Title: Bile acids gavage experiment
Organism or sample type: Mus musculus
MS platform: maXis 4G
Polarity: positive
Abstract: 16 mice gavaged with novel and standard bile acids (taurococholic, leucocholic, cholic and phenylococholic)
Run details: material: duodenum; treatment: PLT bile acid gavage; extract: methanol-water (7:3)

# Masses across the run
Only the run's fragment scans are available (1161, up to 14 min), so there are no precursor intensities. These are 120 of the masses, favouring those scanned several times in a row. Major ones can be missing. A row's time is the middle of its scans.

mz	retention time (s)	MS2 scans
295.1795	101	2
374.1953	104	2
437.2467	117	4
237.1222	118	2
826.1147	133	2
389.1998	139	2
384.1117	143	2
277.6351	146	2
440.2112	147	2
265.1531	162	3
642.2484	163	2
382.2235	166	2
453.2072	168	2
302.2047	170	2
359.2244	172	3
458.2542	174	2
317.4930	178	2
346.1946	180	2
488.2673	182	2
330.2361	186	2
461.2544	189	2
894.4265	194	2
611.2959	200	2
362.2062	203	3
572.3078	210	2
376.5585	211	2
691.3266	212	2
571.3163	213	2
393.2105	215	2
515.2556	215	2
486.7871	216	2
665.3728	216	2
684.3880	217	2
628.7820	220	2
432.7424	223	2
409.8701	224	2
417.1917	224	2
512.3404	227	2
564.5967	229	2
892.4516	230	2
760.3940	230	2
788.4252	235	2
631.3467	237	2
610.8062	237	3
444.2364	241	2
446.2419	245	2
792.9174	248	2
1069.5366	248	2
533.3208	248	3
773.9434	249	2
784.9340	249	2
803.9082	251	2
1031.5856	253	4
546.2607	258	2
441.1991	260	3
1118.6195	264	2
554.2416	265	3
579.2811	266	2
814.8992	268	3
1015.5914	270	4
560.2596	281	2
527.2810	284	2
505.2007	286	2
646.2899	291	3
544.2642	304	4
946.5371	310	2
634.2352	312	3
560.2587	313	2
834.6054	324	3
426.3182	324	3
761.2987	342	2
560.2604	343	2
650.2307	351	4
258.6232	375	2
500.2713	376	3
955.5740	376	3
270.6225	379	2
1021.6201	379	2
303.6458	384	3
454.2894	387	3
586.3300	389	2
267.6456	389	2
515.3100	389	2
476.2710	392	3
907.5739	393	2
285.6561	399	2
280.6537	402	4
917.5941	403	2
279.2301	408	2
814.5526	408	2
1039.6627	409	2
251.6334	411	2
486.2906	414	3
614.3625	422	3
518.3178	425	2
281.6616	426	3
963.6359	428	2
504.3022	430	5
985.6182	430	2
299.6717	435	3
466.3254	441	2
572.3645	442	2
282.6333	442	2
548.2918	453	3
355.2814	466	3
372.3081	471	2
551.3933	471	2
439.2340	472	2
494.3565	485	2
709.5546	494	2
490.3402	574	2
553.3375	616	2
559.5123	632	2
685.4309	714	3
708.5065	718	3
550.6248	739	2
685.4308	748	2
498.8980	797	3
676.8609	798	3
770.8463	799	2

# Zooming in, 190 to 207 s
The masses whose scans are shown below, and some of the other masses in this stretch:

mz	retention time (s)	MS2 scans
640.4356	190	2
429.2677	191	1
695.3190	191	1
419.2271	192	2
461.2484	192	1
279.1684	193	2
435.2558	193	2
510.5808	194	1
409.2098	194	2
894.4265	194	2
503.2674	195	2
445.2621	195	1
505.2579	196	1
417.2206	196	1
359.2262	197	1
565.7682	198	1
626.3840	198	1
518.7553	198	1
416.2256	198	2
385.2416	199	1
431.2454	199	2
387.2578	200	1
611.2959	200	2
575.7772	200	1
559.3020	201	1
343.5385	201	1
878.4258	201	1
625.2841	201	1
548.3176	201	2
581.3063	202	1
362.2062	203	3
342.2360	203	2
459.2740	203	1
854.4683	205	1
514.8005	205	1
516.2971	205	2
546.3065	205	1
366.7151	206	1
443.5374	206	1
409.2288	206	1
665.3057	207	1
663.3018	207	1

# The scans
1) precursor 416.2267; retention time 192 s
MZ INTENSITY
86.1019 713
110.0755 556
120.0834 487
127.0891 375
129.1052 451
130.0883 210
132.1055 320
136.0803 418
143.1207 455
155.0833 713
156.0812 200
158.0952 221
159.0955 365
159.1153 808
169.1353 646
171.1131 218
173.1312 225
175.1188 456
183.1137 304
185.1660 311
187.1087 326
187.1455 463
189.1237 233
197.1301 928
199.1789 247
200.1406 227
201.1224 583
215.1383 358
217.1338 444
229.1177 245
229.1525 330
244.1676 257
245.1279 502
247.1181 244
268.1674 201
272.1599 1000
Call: Low-mass fragments fit 156.0812 C11H10N+. Formula: undetermined. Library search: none.

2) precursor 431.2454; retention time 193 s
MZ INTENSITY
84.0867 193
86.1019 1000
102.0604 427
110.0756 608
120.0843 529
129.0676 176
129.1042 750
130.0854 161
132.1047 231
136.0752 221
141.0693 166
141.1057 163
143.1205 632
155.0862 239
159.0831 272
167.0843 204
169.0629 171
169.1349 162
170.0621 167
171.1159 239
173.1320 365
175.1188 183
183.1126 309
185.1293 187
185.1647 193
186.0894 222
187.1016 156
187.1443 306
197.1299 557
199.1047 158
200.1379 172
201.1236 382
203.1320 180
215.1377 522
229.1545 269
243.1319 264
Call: Best ion formula, uncertain: C19H35N4O7+. A better scan would help confirm this.

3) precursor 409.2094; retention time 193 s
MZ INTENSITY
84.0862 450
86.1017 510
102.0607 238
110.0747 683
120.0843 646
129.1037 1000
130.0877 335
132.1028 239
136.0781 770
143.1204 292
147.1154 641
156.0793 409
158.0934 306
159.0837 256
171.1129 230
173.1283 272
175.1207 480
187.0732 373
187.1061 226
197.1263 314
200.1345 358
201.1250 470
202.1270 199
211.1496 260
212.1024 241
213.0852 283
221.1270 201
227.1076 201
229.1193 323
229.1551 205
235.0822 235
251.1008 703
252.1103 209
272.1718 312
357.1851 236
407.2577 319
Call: Best ion formula, uncertain: C24H29N2O4+.

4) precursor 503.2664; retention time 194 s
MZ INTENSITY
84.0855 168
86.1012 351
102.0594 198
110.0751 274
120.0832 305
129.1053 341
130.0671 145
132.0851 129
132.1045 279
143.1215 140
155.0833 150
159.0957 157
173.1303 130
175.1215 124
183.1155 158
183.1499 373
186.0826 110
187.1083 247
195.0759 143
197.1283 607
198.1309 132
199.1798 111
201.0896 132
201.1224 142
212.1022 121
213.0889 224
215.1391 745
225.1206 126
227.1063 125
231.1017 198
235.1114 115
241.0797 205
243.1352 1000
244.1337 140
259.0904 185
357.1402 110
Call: Best ion formula, uncertain: C22H39N4O9+.
Assigned peaks: 183.1499 C10H19N2O+; 187.1083 C8H15N2O3+; 195.0759 C9H11N2O3+; 197.1283 C10H17N2O2+; 199.1798 C11H23N2O+; 201.0896 C11H11N3O+•; 201.1224 C9H17N2O3+; 212.1022 C9H14N3O3+; 213.0889 C12H11N3O+•; 215.1391 C10H19N2O3+; 227.1063 C15H15O2+; 231.1017 C14H15O3+; 235.1114 C17H15O+; 243.1352 C11H19N2O4+; 244.1337 C15H18NO2+; 357.1402 C14H21N4O7+
Chance of each structure for C22H38N4O9 [M+H]+: 15% CC(C)CC(N)C(=O)NC(CCC(=O)O)C(=O)NC(CCC(=O)O)C(=O)NC(CC(C)C)C(=O)O; 85% something else

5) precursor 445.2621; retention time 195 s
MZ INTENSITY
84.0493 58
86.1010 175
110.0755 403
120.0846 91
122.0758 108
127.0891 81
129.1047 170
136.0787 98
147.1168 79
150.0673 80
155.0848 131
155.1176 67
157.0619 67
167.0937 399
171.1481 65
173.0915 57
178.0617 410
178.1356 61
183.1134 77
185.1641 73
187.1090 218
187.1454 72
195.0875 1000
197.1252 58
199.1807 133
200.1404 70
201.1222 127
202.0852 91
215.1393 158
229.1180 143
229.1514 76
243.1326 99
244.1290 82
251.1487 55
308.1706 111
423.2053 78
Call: Ion C20H37N4O7+, likely [M+H]+ of C20H36N4O7; structure open. A better scan would help confirm this.
Assigned peaks: 147.1168 C11H15+; 155.0848 C12H11+; 155.1176 C8H15N2O+; 173.0915 C7H13N2O3+; 178.0617 C8H8N3O2+; 183.1134 C9H15N2O2+; 185.1641 C10H21N2O+; 195.0875 C8H11N4O2+; 197.1252 C5H17N4O4+; 199.1807 C11H23N2O+; 201.1222 C9H17N2O3+; 215.1393 C10H19N2O3+; 229.1180 C10H17N2O4+; 243.1326 C11H19N2O4+; 244.1290 C10H18N3O4+; 251.1487 C11H23O6+; 308.1706 C13H26NO7+

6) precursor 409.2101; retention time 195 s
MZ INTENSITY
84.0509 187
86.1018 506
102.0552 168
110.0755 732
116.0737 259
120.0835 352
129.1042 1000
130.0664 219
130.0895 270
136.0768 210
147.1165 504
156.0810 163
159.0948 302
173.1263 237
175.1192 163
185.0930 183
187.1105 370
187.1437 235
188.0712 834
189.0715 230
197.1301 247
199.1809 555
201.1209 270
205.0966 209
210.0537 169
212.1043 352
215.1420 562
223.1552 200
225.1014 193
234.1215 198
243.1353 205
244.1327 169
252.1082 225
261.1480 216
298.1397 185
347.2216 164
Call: Best ion formula, uncertain: C24H29N2O4+. A better scan would help confirm this.

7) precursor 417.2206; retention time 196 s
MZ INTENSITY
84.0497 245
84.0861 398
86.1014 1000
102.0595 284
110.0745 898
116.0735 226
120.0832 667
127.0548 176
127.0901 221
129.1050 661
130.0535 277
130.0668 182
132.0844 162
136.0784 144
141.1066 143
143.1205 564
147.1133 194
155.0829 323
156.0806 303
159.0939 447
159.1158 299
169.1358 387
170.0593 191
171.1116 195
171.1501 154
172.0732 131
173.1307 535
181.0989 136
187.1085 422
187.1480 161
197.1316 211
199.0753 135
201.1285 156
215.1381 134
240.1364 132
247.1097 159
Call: Low-mass fragments fit 171.1501 C9H19N2O+, 156.0806 C11H10N+, 127.0548 C10H7+. Formula: undetermined. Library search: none.

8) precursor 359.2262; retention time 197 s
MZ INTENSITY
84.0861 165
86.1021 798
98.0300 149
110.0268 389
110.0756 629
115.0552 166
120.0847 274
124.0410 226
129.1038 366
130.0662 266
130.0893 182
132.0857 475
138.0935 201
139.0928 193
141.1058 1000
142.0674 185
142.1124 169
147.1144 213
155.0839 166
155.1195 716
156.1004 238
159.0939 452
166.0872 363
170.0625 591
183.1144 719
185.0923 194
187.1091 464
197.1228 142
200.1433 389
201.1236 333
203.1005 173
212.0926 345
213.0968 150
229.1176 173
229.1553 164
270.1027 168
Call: Best ion formula, uncertain: C16H31N4O5+. A better scan would help confirm this. Some main peaks are unassigned, so the spectrum may be mixed.

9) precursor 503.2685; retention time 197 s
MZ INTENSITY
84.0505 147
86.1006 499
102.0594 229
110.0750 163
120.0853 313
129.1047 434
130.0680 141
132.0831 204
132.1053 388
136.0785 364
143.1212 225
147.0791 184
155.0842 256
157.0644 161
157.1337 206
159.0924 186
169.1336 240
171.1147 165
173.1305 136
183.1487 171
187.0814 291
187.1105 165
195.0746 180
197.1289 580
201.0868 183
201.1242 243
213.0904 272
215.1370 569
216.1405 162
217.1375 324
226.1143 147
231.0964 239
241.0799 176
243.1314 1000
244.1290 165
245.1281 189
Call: Low-mass fragments fit 157.1337 C8H17N2O+. Formula: undetermined. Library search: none.

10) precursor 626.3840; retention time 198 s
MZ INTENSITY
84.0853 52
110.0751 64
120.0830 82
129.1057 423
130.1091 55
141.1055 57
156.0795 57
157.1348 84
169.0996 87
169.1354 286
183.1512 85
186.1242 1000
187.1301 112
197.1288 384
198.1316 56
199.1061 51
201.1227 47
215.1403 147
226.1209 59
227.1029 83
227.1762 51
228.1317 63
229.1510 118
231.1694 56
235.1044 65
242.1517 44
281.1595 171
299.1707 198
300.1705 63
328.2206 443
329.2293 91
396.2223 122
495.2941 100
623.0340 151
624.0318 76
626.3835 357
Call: Ion C29H52N7O8+, likely [M+H]+ of C29H51N7O8; structure open.
Assigned peaks: 186.1242 C8H16N3O2+; 197.1288 C10H17N2O2+; 201.1227 C9H17N2O3+; 227.1762 C12H23N2O2+; 231.1694 C11H23N2O3+; 235.1044 C7H15N4O5+; 300.1705 C17H22N3O2+; 328.2206 C11H30N5O6+; 329.2293 C14H29N6O3+; 626.3835 precursor

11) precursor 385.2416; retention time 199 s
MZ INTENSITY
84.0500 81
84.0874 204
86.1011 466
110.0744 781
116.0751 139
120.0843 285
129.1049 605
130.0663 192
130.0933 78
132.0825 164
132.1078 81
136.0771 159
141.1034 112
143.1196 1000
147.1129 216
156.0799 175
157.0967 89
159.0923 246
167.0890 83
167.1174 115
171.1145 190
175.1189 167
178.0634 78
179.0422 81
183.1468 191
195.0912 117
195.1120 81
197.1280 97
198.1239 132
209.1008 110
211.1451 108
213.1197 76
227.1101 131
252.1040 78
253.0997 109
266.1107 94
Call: Low-mass fragments fit 156.0799 C11H10N+, 147.1129 C6H15N2O2+. Formula: undetermined. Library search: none.

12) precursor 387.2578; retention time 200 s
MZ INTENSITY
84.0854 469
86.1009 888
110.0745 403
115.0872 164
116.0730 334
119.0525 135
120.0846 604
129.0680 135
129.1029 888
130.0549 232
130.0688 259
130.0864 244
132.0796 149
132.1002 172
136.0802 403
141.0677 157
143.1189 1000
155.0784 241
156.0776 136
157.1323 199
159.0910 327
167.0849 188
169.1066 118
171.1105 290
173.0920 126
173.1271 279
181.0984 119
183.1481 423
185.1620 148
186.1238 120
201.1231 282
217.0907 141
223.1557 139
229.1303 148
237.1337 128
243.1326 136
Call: Best ion formula, uncertain: C18H35N4O5+.

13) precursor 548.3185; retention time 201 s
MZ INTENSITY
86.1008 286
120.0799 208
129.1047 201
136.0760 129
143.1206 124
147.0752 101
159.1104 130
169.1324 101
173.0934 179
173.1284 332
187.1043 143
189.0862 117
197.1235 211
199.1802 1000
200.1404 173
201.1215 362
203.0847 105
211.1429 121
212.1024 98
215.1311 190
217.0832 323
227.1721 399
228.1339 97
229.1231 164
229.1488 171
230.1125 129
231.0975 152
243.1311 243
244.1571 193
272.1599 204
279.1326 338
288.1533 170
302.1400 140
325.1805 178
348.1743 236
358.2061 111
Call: Low-mass fragments fit 136.0760 C8H10NO+, 120.0799 C8H10N+. Commonly read as 120.0799 (phenylalanine immonium), though other structures fit. Formula: undetermined. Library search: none.

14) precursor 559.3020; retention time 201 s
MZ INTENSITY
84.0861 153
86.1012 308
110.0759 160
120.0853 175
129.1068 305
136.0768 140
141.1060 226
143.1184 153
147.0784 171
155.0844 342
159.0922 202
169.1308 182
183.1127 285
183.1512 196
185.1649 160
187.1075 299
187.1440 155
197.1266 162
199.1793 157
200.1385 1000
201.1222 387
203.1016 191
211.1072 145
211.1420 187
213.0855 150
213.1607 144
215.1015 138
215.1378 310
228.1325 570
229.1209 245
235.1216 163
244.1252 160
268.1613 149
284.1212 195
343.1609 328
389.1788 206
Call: Ion C24H43N6O9+, likely [M+H]+ of C24H42N6O9; structure open. A better scan would help confirm this.
Assigned peaks: 143.1184 C7H15N2O+; 147.0784 C8H9N3+•; 159.0922 C10H11N2+; 183.1127 C9H15N2O2+; 185.1649 C10H21N2O+; 187.1075 C8H15N2O3+; 187.1440 C9H19N2O2+; 197.1266 C8H15N5O+•; 200.1385 C9H18N3O2+; 211.1072 C10H15N2O3+; 211.1420 C9H17N5O+•; 213.1607 C11H21N2O2+; 228.1325 C8H16N6O2+•; 235.1216 C13H17NO3+•; 244.1252 C5H18N5O6+; 268.1613 C8H22N5O5+; 343.1609 C14H23N4O6+
Chance of each structure for C24H42N6O9 [M+H]+: 10% CC(C)CC(NC(=O)C(N)CC(N)=O)C(=O)NC(CC(=O)O)C(=O)NC(C(=O)NC(C(=O)O)C(C)C)C(C)C (in silico); 90% something else

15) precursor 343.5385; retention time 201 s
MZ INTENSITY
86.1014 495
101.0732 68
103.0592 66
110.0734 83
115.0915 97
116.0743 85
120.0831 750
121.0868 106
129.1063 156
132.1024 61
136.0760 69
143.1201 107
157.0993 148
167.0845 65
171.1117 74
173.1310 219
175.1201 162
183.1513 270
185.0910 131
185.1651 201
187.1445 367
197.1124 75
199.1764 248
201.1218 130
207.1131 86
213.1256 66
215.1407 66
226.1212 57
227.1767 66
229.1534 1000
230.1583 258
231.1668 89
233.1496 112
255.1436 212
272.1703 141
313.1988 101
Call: Low-mass fragments fit 136.0760 C8H10NO+, 132.1024 C6H14NO2+. Formula: undetermined. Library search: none.

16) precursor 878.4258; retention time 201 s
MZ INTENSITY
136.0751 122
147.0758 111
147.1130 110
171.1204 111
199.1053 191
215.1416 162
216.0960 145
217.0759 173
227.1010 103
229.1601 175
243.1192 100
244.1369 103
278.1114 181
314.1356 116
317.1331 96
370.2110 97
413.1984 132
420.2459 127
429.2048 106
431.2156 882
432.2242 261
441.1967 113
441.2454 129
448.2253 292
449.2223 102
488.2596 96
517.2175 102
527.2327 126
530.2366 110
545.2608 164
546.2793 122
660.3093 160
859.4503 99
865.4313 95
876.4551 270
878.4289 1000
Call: Low-mass fragments fit 147.1130 C6H15N2O2+, 147.0758 C5H11N2O3+. Formula: undetermined. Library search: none.

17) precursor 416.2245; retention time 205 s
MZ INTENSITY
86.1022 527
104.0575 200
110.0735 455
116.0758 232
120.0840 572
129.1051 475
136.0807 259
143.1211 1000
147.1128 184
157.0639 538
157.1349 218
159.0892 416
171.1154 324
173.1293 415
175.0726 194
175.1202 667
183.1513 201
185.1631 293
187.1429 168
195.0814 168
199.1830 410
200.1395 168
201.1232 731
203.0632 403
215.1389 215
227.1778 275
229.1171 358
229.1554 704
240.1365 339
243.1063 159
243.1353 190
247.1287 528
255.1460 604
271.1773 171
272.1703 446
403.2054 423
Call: Low-mass fragments fit 147.1128 C6H15N2O2+. Formula: undetermined. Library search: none.

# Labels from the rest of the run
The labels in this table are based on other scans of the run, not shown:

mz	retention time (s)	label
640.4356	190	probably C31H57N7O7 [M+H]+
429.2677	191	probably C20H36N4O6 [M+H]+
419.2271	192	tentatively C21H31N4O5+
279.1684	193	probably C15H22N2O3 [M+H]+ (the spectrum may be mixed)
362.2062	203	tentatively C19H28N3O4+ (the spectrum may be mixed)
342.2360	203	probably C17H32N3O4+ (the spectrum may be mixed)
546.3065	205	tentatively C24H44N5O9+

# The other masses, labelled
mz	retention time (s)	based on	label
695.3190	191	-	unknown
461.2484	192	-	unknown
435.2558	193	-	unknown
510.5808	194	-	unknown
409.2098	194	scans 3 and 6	tentatively C24H29N2O4+
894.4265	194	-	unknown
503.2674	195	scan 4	tentatively C22H39N4O9+
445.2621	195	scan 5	probably C20H36N4O7 [M+H]+
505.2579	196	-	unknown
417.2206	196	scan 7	unknown
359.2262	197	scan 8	tentatively C16H31N4O5+ (the spectrum may be mixed)
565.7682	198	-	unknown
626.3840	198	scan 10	probably C29H51N7O8 [M+H]+
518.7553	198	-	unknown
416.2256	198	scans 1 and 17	unknown
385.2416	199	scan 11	unknown
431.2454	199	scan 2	tentatively C19H35N4O7+
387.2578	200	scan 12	tentatively C18H35N4O5+
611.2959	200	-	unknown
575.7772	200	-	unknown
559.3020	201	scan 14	probably C24H42N6O9 [M+H]+
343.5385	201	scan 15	unknown
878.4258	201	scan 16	unknown
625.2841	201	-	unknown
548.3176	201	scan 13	unknown
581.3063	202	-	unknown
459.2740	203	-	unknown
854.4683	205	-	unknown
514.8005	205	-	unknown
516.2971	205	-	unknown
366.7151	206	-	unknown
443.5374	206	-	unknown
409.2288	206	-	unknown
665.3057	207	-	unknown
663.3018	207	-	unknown